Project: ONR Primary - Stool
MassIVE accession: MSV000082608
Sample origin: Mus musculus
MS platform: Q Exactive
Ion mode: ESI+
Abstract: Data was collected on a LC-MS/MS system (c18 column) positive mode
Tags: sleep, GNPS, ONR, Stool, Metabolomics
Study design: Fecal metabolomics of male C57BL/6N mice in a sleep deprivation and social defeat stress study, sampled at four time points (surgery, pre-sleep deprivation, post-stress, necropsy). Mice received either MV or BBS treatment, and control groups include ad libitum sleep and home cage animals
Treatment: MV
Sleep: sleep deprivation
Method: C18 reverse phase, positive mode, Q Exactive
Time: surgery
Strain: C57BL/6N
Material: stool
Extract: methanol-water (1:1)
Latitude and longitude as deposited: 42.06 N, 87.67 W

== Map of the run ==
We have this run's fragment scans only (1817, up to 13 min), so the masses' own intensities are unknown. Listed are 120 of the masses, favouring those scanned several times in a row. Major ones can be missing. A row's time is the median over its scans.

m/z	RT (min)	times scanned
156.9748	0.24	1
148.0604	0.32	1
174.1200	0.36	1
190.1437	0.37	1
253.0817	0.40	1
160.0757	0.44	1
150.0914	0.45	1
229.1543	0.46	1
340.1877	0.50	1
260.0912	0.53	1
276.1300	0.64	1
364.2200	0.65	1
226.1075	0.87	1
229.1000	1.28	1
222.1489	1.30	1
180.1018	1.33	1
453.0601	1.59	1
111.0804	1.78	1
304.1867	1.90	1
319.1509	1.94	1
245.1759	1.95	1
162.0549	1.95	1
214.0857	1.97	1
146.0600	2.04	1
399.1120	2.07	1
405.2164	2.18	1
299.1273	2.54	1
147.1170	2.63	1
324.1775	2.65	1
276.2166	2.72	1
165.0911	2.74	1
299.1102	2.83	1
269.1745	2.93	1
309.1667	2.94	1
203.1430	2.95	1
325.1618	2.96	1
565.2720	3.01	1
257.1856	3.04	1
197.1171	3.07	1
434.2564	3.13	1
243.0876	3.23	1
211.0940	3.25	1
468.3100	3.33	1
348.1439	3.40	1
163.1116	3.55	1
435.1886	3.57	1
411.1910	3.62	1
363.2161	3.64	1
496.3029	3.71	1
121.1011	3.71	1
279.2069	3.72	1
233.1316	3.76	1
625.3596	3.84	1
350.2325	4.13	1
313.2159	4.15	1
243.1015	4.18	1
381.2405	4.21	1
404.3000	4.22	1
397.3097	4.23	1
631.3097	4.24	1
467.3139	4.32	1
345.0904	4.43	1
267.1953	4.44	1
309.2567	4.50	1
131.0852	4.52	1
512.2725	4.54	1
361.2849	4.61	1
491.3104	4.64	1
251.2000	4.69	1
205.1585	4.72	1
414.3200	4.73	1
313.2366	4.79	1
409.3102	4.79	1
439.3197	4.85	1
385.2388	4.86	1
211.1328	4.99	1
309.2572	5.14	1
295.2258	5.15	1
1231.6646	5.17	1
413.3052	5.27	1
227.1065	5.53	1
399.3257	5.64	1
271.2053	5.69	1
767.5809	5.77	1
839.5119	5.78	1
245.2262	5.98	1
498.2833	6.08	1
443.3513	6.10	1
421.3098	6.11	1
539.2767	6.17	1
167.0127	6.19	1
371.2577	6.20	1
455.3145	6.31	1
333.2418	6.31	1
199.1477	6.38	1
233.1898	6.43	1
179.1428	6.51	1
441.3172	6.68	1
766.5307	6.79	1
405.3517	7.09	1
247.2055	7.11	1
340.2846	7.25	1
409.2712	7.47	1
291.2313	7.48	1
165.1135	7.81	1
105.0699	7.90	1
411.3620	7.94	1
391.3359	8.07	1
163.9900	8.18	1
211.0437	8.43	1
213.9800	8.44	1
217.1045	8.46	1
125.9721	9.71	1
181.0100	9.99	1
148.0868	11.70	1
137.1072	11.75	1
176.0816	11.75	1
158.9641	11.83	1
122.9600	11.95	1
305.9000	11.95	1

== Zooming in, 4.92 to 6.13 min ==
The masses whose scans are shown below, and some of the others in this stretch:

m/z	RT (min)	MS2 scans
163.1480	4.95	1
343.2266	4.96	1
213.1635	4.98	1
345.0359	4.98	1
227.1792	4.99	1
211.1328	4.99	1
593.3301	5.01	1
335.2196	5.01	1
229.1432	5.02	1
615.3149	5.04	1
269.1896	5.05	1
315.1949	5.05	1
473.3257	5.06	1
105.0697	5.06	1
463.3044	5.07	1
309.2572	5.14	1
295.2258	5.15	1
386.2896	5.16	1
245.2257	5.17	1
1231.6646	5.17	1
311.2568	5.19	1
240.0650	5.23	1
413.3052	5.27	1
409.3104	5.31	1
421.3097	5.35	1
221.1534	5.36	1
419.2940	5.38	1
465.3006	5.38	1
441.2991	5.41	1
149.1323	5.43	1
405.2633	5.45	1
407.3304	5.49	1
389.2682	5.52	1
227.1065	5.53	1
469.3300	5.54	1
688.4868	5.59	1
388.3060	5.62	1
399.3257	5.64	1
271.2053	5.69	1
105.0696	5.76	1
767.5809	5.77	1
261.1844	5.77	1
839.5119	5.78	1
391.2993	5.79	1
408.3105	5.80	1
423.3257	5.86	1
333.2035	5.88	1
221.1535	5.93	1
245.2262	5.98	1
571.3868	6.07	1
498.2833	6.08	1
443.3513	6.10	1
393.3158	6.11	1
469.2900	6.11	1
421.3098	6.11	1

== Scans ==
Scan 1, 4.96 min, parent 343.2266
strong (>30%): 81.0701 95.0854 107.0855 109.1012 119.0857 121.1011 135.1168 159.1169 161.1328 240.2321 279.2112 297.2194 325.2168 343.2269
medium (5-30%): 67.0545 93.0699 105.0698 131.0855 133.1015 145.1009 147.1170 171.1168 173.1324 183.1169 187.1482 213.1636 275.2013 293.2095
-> Best ion formula, uncertain: C22H31O3+. (p = 0.83).
Assigned peaks:
m/z 67.0545 C5H7+
m/z 81.0701 C6H9+
m/z 93.0699 C7H9+
m/z 95.0854 C7H11+
m/z 105.0698 C8H9+
m/z 107.0855 C8H11+
m/z 109.1012 C8H13+
m/z 119.0857 C9H11+
m/z 121.1011 C9H13+
m/z 131.0855 C10H11+
m/z 133.1015 C10H13+
m/z 135.1168 C10H15+
m/z 145.1009 C11H13+ loss of C11H18O3
m/z 147.1170 C11H15+ loss of C11H16O3
m/z 159.1169 C12H15+ loss of C10H16O3
m/z 161.1328 C12H17+ loss of C10H14O3
m/z 171.1168 C13H15+ loss of C9H16O3
m/z 173.1324 C13H17+ loss of C9H14O3
m/z 183.1169 C14H15+ loss of C8H16O3
m/z 187.1482 C14H19+ loss of C8H12O3
m/z 213.1636 C16H21+ loss of C6H10O3
m/z 275.2013 C18H27O2+ loss of C4H4O
m/z 279.2112 C21H27+ loss of CH2O2 + H2O
m/z 325.2168 C22H29O2+ loss of H2O
m/z 343.2269 precursor

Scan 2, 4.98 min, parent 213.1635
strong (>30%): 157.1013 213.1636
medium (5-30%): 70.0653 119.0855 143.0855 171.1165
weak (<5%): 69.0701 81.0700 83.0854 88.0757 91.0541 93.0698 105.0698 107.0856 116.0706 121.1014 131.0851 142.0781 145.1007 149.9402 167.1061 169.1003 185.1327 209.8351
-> Precursor loses C3H6 to 171.1165, C4H8 to 157.1013. Low-mass fragments fit 171.1165 C13H15+, 157.1013 C12H13+, 145.1007 C11H13+, 143.0855 C11H11+, 121.1014 C9H13+, 119.0855 C9H11+, 107.0856 C8H11+, 105.0698 C8H9+, 93.0698 C7H9+, 83.0854 C6H11+, 81.0700 C6H9+.

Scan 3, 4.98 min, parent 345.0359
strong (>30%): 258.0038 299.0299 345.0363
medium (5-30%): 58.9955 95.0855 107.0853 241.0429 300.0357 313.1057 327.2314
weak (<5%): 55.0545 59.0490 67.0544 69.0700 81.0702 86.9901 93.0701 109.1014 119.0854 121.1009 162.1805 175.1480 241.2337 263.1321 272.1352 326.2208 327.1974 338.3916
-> Likely formula C16H12N2O3S2 ([M+H]+, ion C16H13N2O3S2+). (p = 0.90).
Assigned peaks:
m/z 55.0545 C4H7+
m/z 58.9955 C2H3S+
m/z 67.0544 C5H7+
m/z 86.9901 C3H3OS+
m/z 241.0429 C13H9N2OS+ loss of C3H4O2S
m/z 258.0038 C13H8NOS2+ loss of C3H5NO2
m/z 299.0299 C15H11N2OS2+ loss of CH2O2
m/z 345.0363 precursor
Possible structures for C16H12N2O3S2 [M+H]+ (probability):
O=C(O)C1CSC(C2=NC3=CC(C=c4cc(O)ccc4=C3)S2)=N1, p=0.08
COc1ccc2c(ccc3nc(C4=NC(C(=O)O)CS4)sc32)c1 (in silico), p=0.05
something else, p=0.87

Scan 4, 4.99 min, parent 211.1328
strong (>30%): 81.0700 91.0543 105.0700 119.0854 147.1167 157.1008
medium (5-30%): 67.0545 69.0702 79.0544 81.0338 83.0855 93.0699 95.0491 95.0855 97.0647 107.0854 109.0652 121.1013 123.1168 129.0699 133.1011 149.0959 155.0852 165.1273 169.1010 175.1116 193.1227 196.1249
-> Tentatively the lipid FA 12:2;O2 (C12H20O4, [M+H-H2O]+). (p = 0.50).
Assigned peaks:
m/z 67.0545 C5H7+ loss of C7H12O3
m/z 69.0702 C5H9+ loss of C7H10O3
m/z 79.0544 C6H7+ loss of C6H12O3
m/z 81.0338 C5H5O+ loss of C7H14O2
m/z 81.0700 C6H9+ loss of C6H10O3
m/z 83.0855 C6H11+ loss of C6H8O3
m/z 91.0543 C7H7+ loss of C5H12O3
m/z 93.0699 C7H9+ loss of C5H10O3
m/z 95.0491 C6H7O+ loss of C6H12O2
m/z 95.0855 C7H11+ loss of C5H8O3
m/z 97.0647 C6H9O+ loss of C6H10O2
m/z 105.0700 C8H9+ loss of C4H10O3
m/z 107.0854 C8H11+ loss of C4H8O3
m/z 109.0652 C7H9O+ loss of C5H10O2
m/z 119.0854 C9H11+ loss of C3H8O3
m/z 121.1013 C9H13+ loss of C3H6O3
m/z 123.1168 C9H15+ loss of C3H4O3
m/z 129.0699 C10H9+
m/z 133.1011 C10H13+ loss of C2H6O3
m/z 147.1167 C11H15+ loss of CH2O2 + H2O
m/z 149.0959 C10H13O+ loss of C2H6O2
m/z 157.1008 C12H13+ loss of 3 H2O
m/z 165.1273 C11H17O+ loss of CH2O2
m/z 175.1116 C12H15O+ loss of 2 H2O
m/z 193.1227 C12H17O2+ loss of H2O

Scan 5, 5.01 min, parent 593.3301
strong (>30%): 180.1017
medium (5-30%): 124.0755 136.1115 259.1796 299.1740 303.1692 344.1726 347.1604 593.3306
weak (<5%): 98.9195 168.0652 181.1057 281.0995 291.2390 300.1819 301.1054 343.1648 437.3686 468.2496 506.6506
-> Tentatively Urobilinogen, CCC1=C(C)C(Cc2[nH]c(Cc3[nH]c(CC4NC(=O)C(C)=C4CC)c(C)c3CCC(=O)O)c(CCC(=O)O)c2C)NC1=O (C33H44N4O6, [M+H]+). (p = 0.60). Class: Tetrapyrroles and derivatives.
Assigned peaks:
m/z 124.0755 C7H10NO+
m/z 136.1115 C9H14N+
m/z 180.1017 C10H14NO2+
m/z 259.1796 C16H23N2O+
m/z 299.1740 C18H23N2O2+
m/z 303.1692 C17H23N2O3+
m/z 347.1604 C18H23N2O5+
m/z 593.3306 precursor
Possible structures for C33H44N4O6 [M+H]+ (probability):
Urobilinogen, CCC1=C(C)C(Cc2[nH]c(Cc3[nH]c(CC4NC(=O)C(C)=C4CC)c(C)c3CCC(=O)O)c(CCC(=O)O)c2C)NC1=O, p=0.60
CCC1=C(C)C(Cc2[nH]c(Cc3[nH]c(CC4NC(=O)C(CC)=C4C)c(C)c3CCC(=O)O)c(CCC(=O)O)c2C)NC1=O, p=0.08
something else, p=0.32

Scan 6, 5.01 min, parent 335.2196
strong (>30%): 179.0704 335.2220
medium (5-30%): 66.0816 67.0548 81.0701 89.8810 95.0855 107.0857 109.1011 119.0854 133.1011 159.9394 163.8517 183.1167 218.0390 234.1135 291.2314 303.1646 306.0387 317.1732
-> Best ion formula, uncertain: C18H32NaO4+. This scan alone may not settle the call.

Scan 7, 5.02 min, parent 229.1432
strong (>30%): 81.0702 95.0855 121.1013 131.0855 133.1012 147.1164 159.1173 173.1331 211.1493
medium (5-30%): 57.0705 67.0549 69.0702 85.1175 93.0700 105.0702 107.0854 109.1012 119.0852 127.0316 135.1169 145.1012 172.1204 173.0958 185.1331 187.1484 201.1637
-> Likely formula C12H20O4 ([M+H]+, ion C12H21O4+). (p = 0.77).
Assigned peaks:
m/z 57.0705 C4H9+ loss of C8H12O4
m/z 67.0549 C5H7+ loss of C7H14O4
m/z 69.0702 C5H9+ loss of C7H12O4
m/z 81.0702 C6H9+ loss of C6H12O4
m/z 93.0700 C7H9+ loss of C5H12O4
m/z 95.0855 C7H11+ loss of C5H10O4
m/z 105.0702 C8H9+
m/z 107.0854 C8H11+ loss of C4H10O4
m/z 109.1012 C8H13+ loss of C4H8O4
m/z 119.0852 C9H11+
m/z 121.1013 C9H13+ loss of C3H8O4
m/z 131.0855 C10H11+
m/z 133.1012 C10H13+
m/z 135.1169 C10H15+ loss of C2H6O4
m/z 145.1012 C11H13+
m/z 147.1164 C11H15+

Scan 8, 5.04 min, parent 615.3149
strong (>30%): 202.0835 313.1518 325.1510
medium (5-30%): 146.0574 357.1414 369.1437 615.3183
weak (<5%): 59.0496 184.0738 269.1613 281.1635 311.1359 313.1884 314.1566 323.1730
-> Likely Urobilinogen, CCC1=C(C)C(Cc2[nH]c(Cc3[nH]c(CC4NC(=O)C(C)=C4CC)c(C)c3CCC(=O)O)c(CCC(=O)O)c2C)NC1=O (C33H44N4O6, [M+Na]+). (p = 0.72). Class: Tetrapyrroles and derivatives.
Assigned peaks:
m/z 146.0574 C7H9NNaO+
m/z 202.0835 C10H13NNaO2+
m/z 323.1730 C18H24N2NaO2+
m/z 357.1414 C17H22N2NaO5+
m/z 615.3183 precursor
Possible structures for C33H44N4O6 [M+Na]+ (probability):
Urobilinogen, CCC1=C(C)C(Cc2[nH]c(Cc3[nH]c(CC4NC(=O)C(C)=C4CC)c(C)c3CCC(=O)O)c(CCC(=O)O)c2C)NC1=O, p=0.72
CCC1=C(C)C(Cc2[nH]c(Cc3[nH]c(CC4NC(=O)C(CC)=C4C)c(C)c3CCC(=O)O)c(CCC(=O)O)c2C)NC1=O, p=0.08
something else, p=0.20

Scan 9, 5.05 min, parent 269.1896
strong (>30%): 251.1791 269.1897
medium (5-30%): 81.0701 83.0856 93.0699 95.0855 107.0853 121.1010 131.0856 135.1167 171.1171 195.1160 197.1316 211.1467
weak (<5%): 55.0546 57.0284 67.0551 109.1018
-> Ion formula C19H25O+; adduct and structure open. (p = 1.00).
Assigned peaks:
m/z 55.0546 C4H7+
m/z 67.0551 C5H7+
m/z 81.0701 C6H9+ loss of C13H16O
m/z 83.0856 C6H11+ loss of C13H14O
m/z 93.0699 C7H9+ loss of C12H16O
m/z 95.0855 C7H11+ loss of C12H14O
m/z 107.0853 C8H11+ loss of C11H14O
m/z 109.1018 C8H13+ loss of C11H12O
m/z 121.1010 C9H13+ loss of C10H12O
m/z 131.0856 C10H11+ loss of C9H14O
m/z 135.1167 C10H15+ loss of C9H10O
m/z 171.1171 C13H15+ loss of C6H10O
m/z 195.1160 C15H15+ loss of C4H10O
m/z 197.1316 C15H17+ loss of C4H8O
m/z 251.1791 C19H23+ loss of H2O
m/z 269.1897 precursor

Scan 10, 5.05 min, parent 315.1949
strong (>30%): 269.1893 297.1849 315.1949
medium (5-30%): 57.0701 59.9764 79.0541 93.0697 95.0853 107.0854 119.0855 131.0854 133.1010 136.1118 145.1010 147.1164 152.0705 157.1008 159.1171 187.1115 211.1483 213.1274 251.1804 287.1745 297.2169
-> Ion formula C20H27O3+; adduct and structure open. (p = 0.99).
Assigned peaks:
m/z 57.0701 C4H9+
m/z 79.0541 C6H7+
m/z 93.0697 C7H9+
m/z 95.0853 C7H11+
m/z 107.0854 C8H11+
m/z 119.0855 C9H11+ loss of C11H16O3
m/z 131.0854 C10H11+ loss of C10H16O3
m/z 133.1010 C10H13+ loss of C10H14O3
m/z 145.1010 C11H13+ loss of C9H14O3
m/z 147.1164 C11H15+ loss of C9H12O3
m/z 157.1008 C12H13+ loss of C8H14O3
m/z 159.1171 C12H15+ loss of C8H12O3
m/z 187.1115 C13H15O+ loss of C7H12O2
m/z 211.1483 C16H19+ loss of C4H8O3
m/z 213.1274 C15H17O+ loss of C5H10O2
m/z 251.1804 C19H23+ loss of CH2O2 + H2O
m/z 269.1893 C19H25O+ loss of CH2O2
m/z 297.1849 C20H25O2+ loss of H2O
m/z 315.1949 precursor

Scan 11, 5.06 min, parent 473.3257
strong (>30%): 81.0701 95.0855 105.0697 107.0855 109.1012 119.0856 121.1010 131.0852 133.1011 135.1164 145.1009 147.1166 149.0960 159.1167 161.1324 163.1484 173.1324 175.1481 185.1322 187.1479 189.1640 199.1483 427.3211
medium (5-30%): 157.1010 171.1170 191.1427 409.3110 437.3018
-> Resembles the [M+H]+ spectrum of Platanic acid (CC(=O)C1CCC2(C(=O)O)CCC3(C)C(CCC4C5(C)CCC(O)C(C)(C)C5CCC43C)C12, m/z 459.3469); the precursor differs by +O -H2. So [M+H]+ of C29H44O5. Suggests CH2 oxidized to a carbonyl. The formula is firmer than the structure.
Assigned peaks:
m/z 81.0701 C6H9+
m/z 95.0855 C7H11+
m/z 105.0697 C8H9+
m/z 107.0855 C8H11+
m/z 109.1012 C8H13+
m/z 119.0856 C9H11+
m/z 121.1010 C9H13+
m/z 131.0852 C10H11+
m/z 133.1011 C10H13+
m/z 135.1164 C10H15+
m/z 145.1009 C11H13+
m/z 147.1166 C11H15+
m/z 149.0960 C10H13O+
m/z 159.1167 C12H15+
m/z 161.1324 C12H17+
m/z 163.1484 C12H19+
m/z 171.1170 C13H15+
m/z 173.1324 C13H17+
m/z 175.1481 C13H19+
m/z 185.1322 C14H17+
m/z 187.1479 C14H19+
m/z 189.1640 C14H21+
m/z 191.1427 C13H19O+
m/z 409.3110 C28H41O2+ loss of CH2O2 + H2O
m/z 427.3211 C28H43O3+ loss of CH2O2

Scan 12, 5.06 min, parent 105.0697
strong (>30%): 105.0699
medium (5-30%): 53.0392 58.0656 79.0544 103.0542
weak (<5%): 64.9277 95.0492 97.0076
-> Ion formula C8H9+; adduct and structure open. (p = 1.00).
Assigned peaks:
m/z 53.0392 C4H5+ loss of C4H4
m/z 79.0544 C6H7+ loss of C2H2
m/z 105.0699 precursor

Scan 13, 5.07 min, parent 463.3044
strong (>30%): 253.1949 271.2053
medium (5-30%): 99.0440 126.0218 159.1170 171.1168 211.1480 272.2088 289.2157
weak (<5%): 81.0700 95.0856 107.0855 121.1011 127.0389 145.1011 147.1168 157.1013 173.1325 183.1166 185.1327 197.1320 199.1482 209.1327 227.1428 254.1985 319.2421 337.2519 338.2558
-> Likely formula C27H42O6 ([M+H]+, ion C27H43O6+). (p = 0.99).
Assigned peaks:
m/z 99.0440 C5H7O2+
m/z 121.1011 C9H13+
m/z 145.1011 C11H13+
m/z 147.1168 C11H15+
m/z 159.1170 C12H15+
m/z 171.1168 C13H15+
m/z 185.1327 C14H17+
m/z 211.1480 C16H19+
m/z 253.1949 C19H25+
m/z 271.2053 C19H27O+ loss of C8H16O5
m/z 289.2157 C19H29O2+ loss of C8H14O4
m/z 337.2519 C24H33O+

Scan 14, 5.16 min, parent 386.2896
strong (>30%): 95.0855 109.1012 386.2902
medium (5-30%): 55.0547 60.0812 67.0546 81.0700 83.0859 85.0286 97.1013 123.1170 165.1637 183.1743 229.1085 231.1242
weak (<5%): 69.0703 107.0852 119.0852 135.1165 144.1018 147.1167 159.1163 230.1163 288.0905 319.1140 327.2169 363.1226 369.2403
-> Ion formula C21H40NO5+; adduct and structure open. (p = 1.00).
Assigned peaks:
m/z 55.0547 C4H7+
m/z 60.0812 C3H10N+
m/z 67.0546 C5H7+
m/z 69.0703 C5H9+
m/z 81.0700 C6H9+
m/z 83.0859 C6H11+
m/z 85.0286 C4H5O2+
m/z 95.0855 C7H11+
m/z 97.1013 C7H13+
m/z 107.0852 C8H11+
m/z 109.1012 C8H13+
m/z 119.0852 C9H11+
m/z 123.1170 C9H15+
m/z 135.1165 C10H15+
m/z 144.1018 C7H14NO2+
m/z 147.1167 C11H15+
m/z 159.1163 C12H15+
m/z 165.1637 C12H21+
m/z 183.1743 C12H23O+
m/z 327.2169 C18H31O5+ loss of C3H9N
m/z 386.2902 precursor

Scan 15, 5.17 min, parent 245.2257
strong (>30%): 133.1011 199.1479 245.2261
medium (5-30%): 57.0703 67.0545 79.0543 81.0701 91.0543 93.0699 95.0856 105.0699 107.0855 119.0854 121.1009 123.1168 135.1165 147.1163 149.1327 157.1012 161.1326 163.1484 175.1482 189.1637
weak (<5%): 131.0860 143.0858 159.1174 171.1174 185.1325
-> Ion formula C18H29+; adduct and structure open. (p = 1.00).
Assigned peaks:
m/z 57.0703 C4H9+ loss of C14H20
m/z 67.0545 C5H7+ loss of C13H22
m/z 79.0543 C6H7+ loss of C12H22
m/z 81.0701 C6H9+ loss of C12H20
m/z 91.0543 C7H7+ loss of C11H22
m/z 93.0699 C7H9+ loss of C11H20
m/z 95.0856 C7H11+ loss of C11H18
m/z 105.0699 C8H9+ loss of C10H20
m/z 107.0855 C8H11+ loss of C10H18
m/z 119.0854 C9H11+ loss of C9H18
m/z 121.1009 C9H13+ loss of C9H16
m/z 123.1168 C9H15+ loss of C9H14
m/z 131.0860 C10H11+ loss of C8H18
m/z 133.1011 C10H13+ loss of C8H16
m/z 135.1165 C10H15+ loss of C8H14
m/z 147.1163 C11H15+ loss of C7H14
m/z 149.1327 C11H17+ loss of C7H12
m/z 159.1174 C12H15+ loss of C6H14
m/z 161.1326 C12H17+ loss of C6H12
m/z 163.1484 C12H19+ loss of C6H10
m/z 175.1482 C13H19+ loss of C5H10
m/z 189.1637 C14H21+ loss of C4H8
m/z 245.2261 precursor

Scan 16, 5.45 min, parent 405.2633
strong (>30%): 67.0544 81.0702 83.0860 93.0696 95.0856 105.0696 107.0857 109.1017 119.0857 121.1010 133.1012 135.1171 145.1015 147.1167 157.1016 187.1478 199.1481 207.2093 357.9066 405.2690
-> Likely formula C24H36O5 ([M+H]+, ion C24H37O5+). (p = 0.77). Class: Prenol lipids.
Assigned peaks:
m/z 67.0544 C5H7+
m/z 81.0702 C6H9+
m/z 83.0860 C6H11+
m/z 93.0696 C7H9+
m/z 95.0856 C7H11+
m/z 105.0696 C8H9+
m/z 107.0857 C8H11+
m/z 109.1017 C8H13+
m/z 119.0857 C9H11+
m/z 121.1010 C9H13+
m/z 133.1012 C10H13+
m/z 135.1171 C10H15+
m/z 145.1015 C11H13+
m/z 147.1167 C11H15+
m/z 157.1016 C12H13+
m/z 187.1478 C14H19+
m/z 199.1481 C15H19+
Possible structures for C24H36O5 [M+H]+ (probability):
C=C1CC23CCC4C(C)(COC(=O)CCC(=O)O)C(O)CCC4(C)C2CCC1C3, p=0.13
C=C1CC23CCC4C(C)(CO)C(OC(=O)CCC(=O)O)CCC4(C)C2CCC1C3, p=0.05
COC1=C2CCC3C(CCC4(C)C(OC(C)=O)CCC34)C2(C)CCC1OC(C)=O, p=0.03
something else, p=0.79

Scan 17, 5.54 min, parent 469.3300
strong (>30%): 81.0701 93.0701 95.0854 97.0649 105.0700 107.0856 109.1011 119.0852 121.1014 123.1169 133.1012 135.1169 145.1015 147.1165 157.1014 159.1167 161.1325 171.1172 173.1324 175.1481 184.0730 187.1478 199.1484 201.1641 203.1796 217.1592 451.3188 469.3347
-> Level 3: C30H44O4 | [M+H]+ | C1CC2(C)C(CCC3(C)C2C(=O)CC2=C4CC(C)(C(=O)O)CCC4(C)CCC23C)C(C)(C)C1=O or isomer.
Assigned peaks:
m/z 81.0701 C6H9+
m/z 93.0701 C7H9+
m/z 95.0854 C7H11+
m/z 105.0700 C8H9+
m/z 107.0856 C8H11+
m/z 109.1011 C8H13+
m/z 119.0852 C9H11+
m/z 121.1014 C9H13+
m/z 123.1169 C9H15+
m/z 133.1012 C10H13+
m/z 135.1169 C10H15+
m/z 145.1015 C11H13+
m/z 147.1165 C11H15+
m/z 157.1014 C12H13+
m/z 159.1167 C12H15+
m/z 161.1325 C12H17+
m/z 171.1172 C13H15+
m/z 173.1324 C13H17+
m/z 175.1481 C13H19+
m/z 187.1478 C14H19+
m/z 199.1484 C15H19+
m/z 217.1592 C15H21O+
m/z 451.3188 C30H43O3+ loss of H2O
m/z 469.3347 precursor

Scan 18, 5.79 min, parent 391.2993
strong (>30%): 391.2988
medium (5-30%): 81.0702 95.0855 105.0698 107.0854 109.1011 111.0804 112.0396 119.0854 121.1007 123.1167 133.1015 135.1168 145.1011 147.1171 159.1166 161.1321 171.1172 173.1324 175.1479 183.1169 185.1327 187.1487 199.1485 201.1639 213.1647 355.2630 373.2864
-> Ion formula C28H39O+; adduct and structure open. This ion alone may not settle the call. (p = 0.93).
Assigned peaks:
m/z 81.0702 C6H9+
m/z 95.0855 C7H11+
m/z 105.0698 C8H9+
m/z 107.0854 C8H11+
m/z 109.1011 C8H13+
m/z 111.0804 C7H11O+
m/z 119.0854 C9H11+
m/z 121.1007 C9H13+
m/z 123.1167 C9H15+
m/z 133.1015 C10H13+
m/z 135.1168 C10H15+
m/z 145.1011 C11H13+
m/z 147.1171 C11H15+
m/z 159.1166 C12H15+
m/z 161.1321 C12H17+
m/z 171.1172 C13H15+
m/z 173.1324 C13H17+
m/z 175.1479 C13H19+
m/z 183.1169 C14H15+
m/z 185.1327 C14H17+
m/z 187.1487 C14H19+
m/z 199.1485 C15H19+ loss of C13H20O
m/z 201.1639 C15H21+ loss of C13H18O
m/z 213.1647 C16H21+ loss of C12H18O
m/z 391.2988 precursor

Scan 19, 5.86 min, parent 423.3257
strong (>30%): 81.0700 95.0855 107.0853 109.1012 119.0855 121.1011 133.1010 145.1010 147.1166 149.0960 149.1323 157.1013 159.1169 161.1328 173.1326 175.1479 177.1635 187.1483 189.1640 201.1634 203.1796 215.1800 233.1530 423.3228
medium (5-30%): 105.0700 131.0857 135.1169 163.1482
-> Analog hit: Ursolic acid | CC1CCC2(C(=O)O)CCC3(C)C(=CCC4C5(C)CCC(O)C(C)(C)C5CCC43C)C2C1C | [M+H-H2O]+ | delta -16.0313 | -CH4. That gives C29H43O2+. The formula is firmer than the structure.
Assigned peaks:
m/z 81.0700 C6H9+
m/z 95.0855 C7H11+
m/z 105.0700 C8H9+
m/z 107.0853 C8H11+
m/z 109.1012 C8H13+
m/z 119.0855 C9H11+
m/z 121.1011 C9H13+
m/z 131.0857 C10H11+
m/z 133.1010 C10H13+
m/z 135.1169 C10H15+
m/z 145.1010 C11H13+
m/z 147.1166 C11H15+
m/z 149.1323 C11H17+
m/z 157.1013 C12H13+
m/z 159.1169 C12H15+
m/z 161.1328 C12H17+
m/z 163.1482 C12H19+
m/z 173.1326 C13H17+
m/z 175.1479 C13H19+
m/z 177.1635 C13H21+
m/z 187.1483 C14H19+
m/z 189.1640 C14H21+
m/z 201.1634 C15H21+
m/z 203.1796 C15H23+
m/z 215.1800 C16H23+
m/z 233.1530 C15H21O2+ loss of C14H22
m/z 423.3228 precursor

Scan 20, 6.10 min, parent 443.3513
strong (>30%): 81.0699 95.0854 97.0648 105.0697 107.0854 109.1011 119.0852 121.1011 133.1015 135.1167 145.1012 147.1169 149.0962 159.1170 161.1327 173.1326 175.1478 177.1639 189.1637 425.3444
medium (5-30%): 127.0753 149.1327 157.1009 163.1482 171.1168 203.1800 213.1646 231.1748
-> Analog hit: Soyaspongenol C | CC1(C)C=CC2(C)CCC3(C)C(=CCC4C5(C)CCC(O)C(C)(CO)C5CCC43C)C2C1 | [M+H]+ | delta +1.9793 | +O -CH2. Formula C29H46O3, [M+H]+. The scaffold is a hypothesis.
Assigned peaks:
m/z 81.0699 C6H9+
m/z 95.0854 C7H11+
m/z 97.0648 C6H9O+
m/z 105.0697 C8H9+
m/z 107.0854 C8H11+
m/z 109.1011 C8H13+
m/z 119.0852 C9H11+
m/z 121.1011 C9H13+
m/z 133.1015 C10H13+
m/z 135.1167 C10H15+
m/z 145.1012 C11H13+
m/z 147.1169 C11H15+
m/z 149.0962 C10H13O+
m/z 149.1327 C11H17+
m/z 159.1170 C12H15+
m/z 161.1327 C12H17+
m/z 163.1482 C12H19+
m/z 173.1326 C13H17+
m/z 175.1478 C13H19+
m/z 177.1639 C13H21+
m/z 189.1637 C14H21+
m/z 203.1800 C15H23+
m/z 213.1646 C16H21+
m/z 231.1748 C16H23O+

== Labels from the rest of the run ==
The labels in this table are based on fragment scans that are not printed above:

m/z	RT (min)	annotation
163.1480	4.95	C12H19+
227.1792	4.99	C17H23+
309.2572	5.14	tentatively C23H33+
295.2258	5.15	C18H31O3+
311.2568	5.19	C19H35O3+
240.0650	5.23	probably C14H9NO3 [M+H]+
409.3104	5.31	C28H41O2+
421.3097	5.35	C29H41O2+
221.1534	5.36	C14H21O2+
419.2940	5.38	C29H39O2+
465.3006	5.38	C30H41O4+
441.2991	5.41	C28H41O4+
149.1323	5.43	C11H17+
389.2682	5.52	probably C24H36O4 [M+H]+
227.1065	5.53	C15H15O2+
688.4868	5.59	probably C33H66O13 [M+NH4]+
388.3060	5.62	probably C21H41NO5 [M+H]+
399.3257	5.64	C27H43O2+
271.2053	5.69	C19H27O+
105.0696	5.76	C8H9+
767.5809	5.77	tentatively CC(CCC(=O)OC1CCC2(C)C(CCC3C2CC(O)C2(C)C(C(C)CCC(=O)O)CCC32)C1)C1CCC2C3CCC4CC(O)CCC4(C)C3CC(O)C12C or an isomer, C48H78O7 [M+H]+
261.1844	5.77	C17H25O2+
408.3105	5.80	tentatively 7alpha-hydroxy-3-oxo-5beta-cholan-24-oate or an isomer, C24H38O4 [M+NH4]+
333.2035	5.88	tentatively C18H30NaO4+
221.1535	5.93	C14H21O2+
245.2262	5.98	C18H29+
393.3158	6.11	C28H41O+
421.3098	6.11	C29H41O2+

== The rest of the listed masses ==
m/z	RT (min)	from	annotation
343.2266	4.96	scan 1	tentatively C22H31O3+
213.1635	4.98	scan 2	no label
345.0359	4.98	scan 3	probably C16H12N2O3S2 [M+H]+
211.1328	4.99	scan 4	tentatively FA 12:2;O2, C12H20O4 [M+H-H2O]+
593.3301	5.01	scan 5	tentatively Urobilinogen, C33H44N4O6 [M+H]+
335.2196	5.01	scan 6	tentatively C18H32NaO4+
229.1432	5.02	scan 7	probably C12H20O4 [M+H]+
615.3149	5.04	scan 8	likely Urobilinogen, C33H44N4O6 [M+Na]+
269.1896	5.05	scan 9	C19H25O+
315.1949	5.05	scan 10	C20H27O3+
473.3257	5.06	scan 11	probably C29H44O5 [M+H]+
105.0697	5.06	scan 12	C8H9+
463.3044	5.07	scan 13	probably C27H42O6 [M+H]+
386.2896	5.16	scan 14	C21H40NO5+
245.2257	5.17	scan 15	C18H29+
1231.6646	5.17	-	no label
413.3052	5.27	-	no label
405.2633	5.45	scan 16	probably C24H36O5 [M+H]+
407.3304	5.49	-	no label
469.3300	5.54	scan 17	tentatively CC1(C(=O)O)CCC2(C)CCC3(C)C(=C2C1)CC(=O)C1C2(C)CCC(=O)C(C)(C)C2CCC13C or an isomer, C30H44O4 [M+H]+
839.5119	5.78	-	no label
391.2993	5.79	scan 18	probably C28H39O+
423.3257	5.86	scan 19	C29H43O2+
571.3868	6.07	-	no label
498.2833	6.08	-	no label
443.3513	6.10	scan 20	probably C29H46O3 [M+H]+
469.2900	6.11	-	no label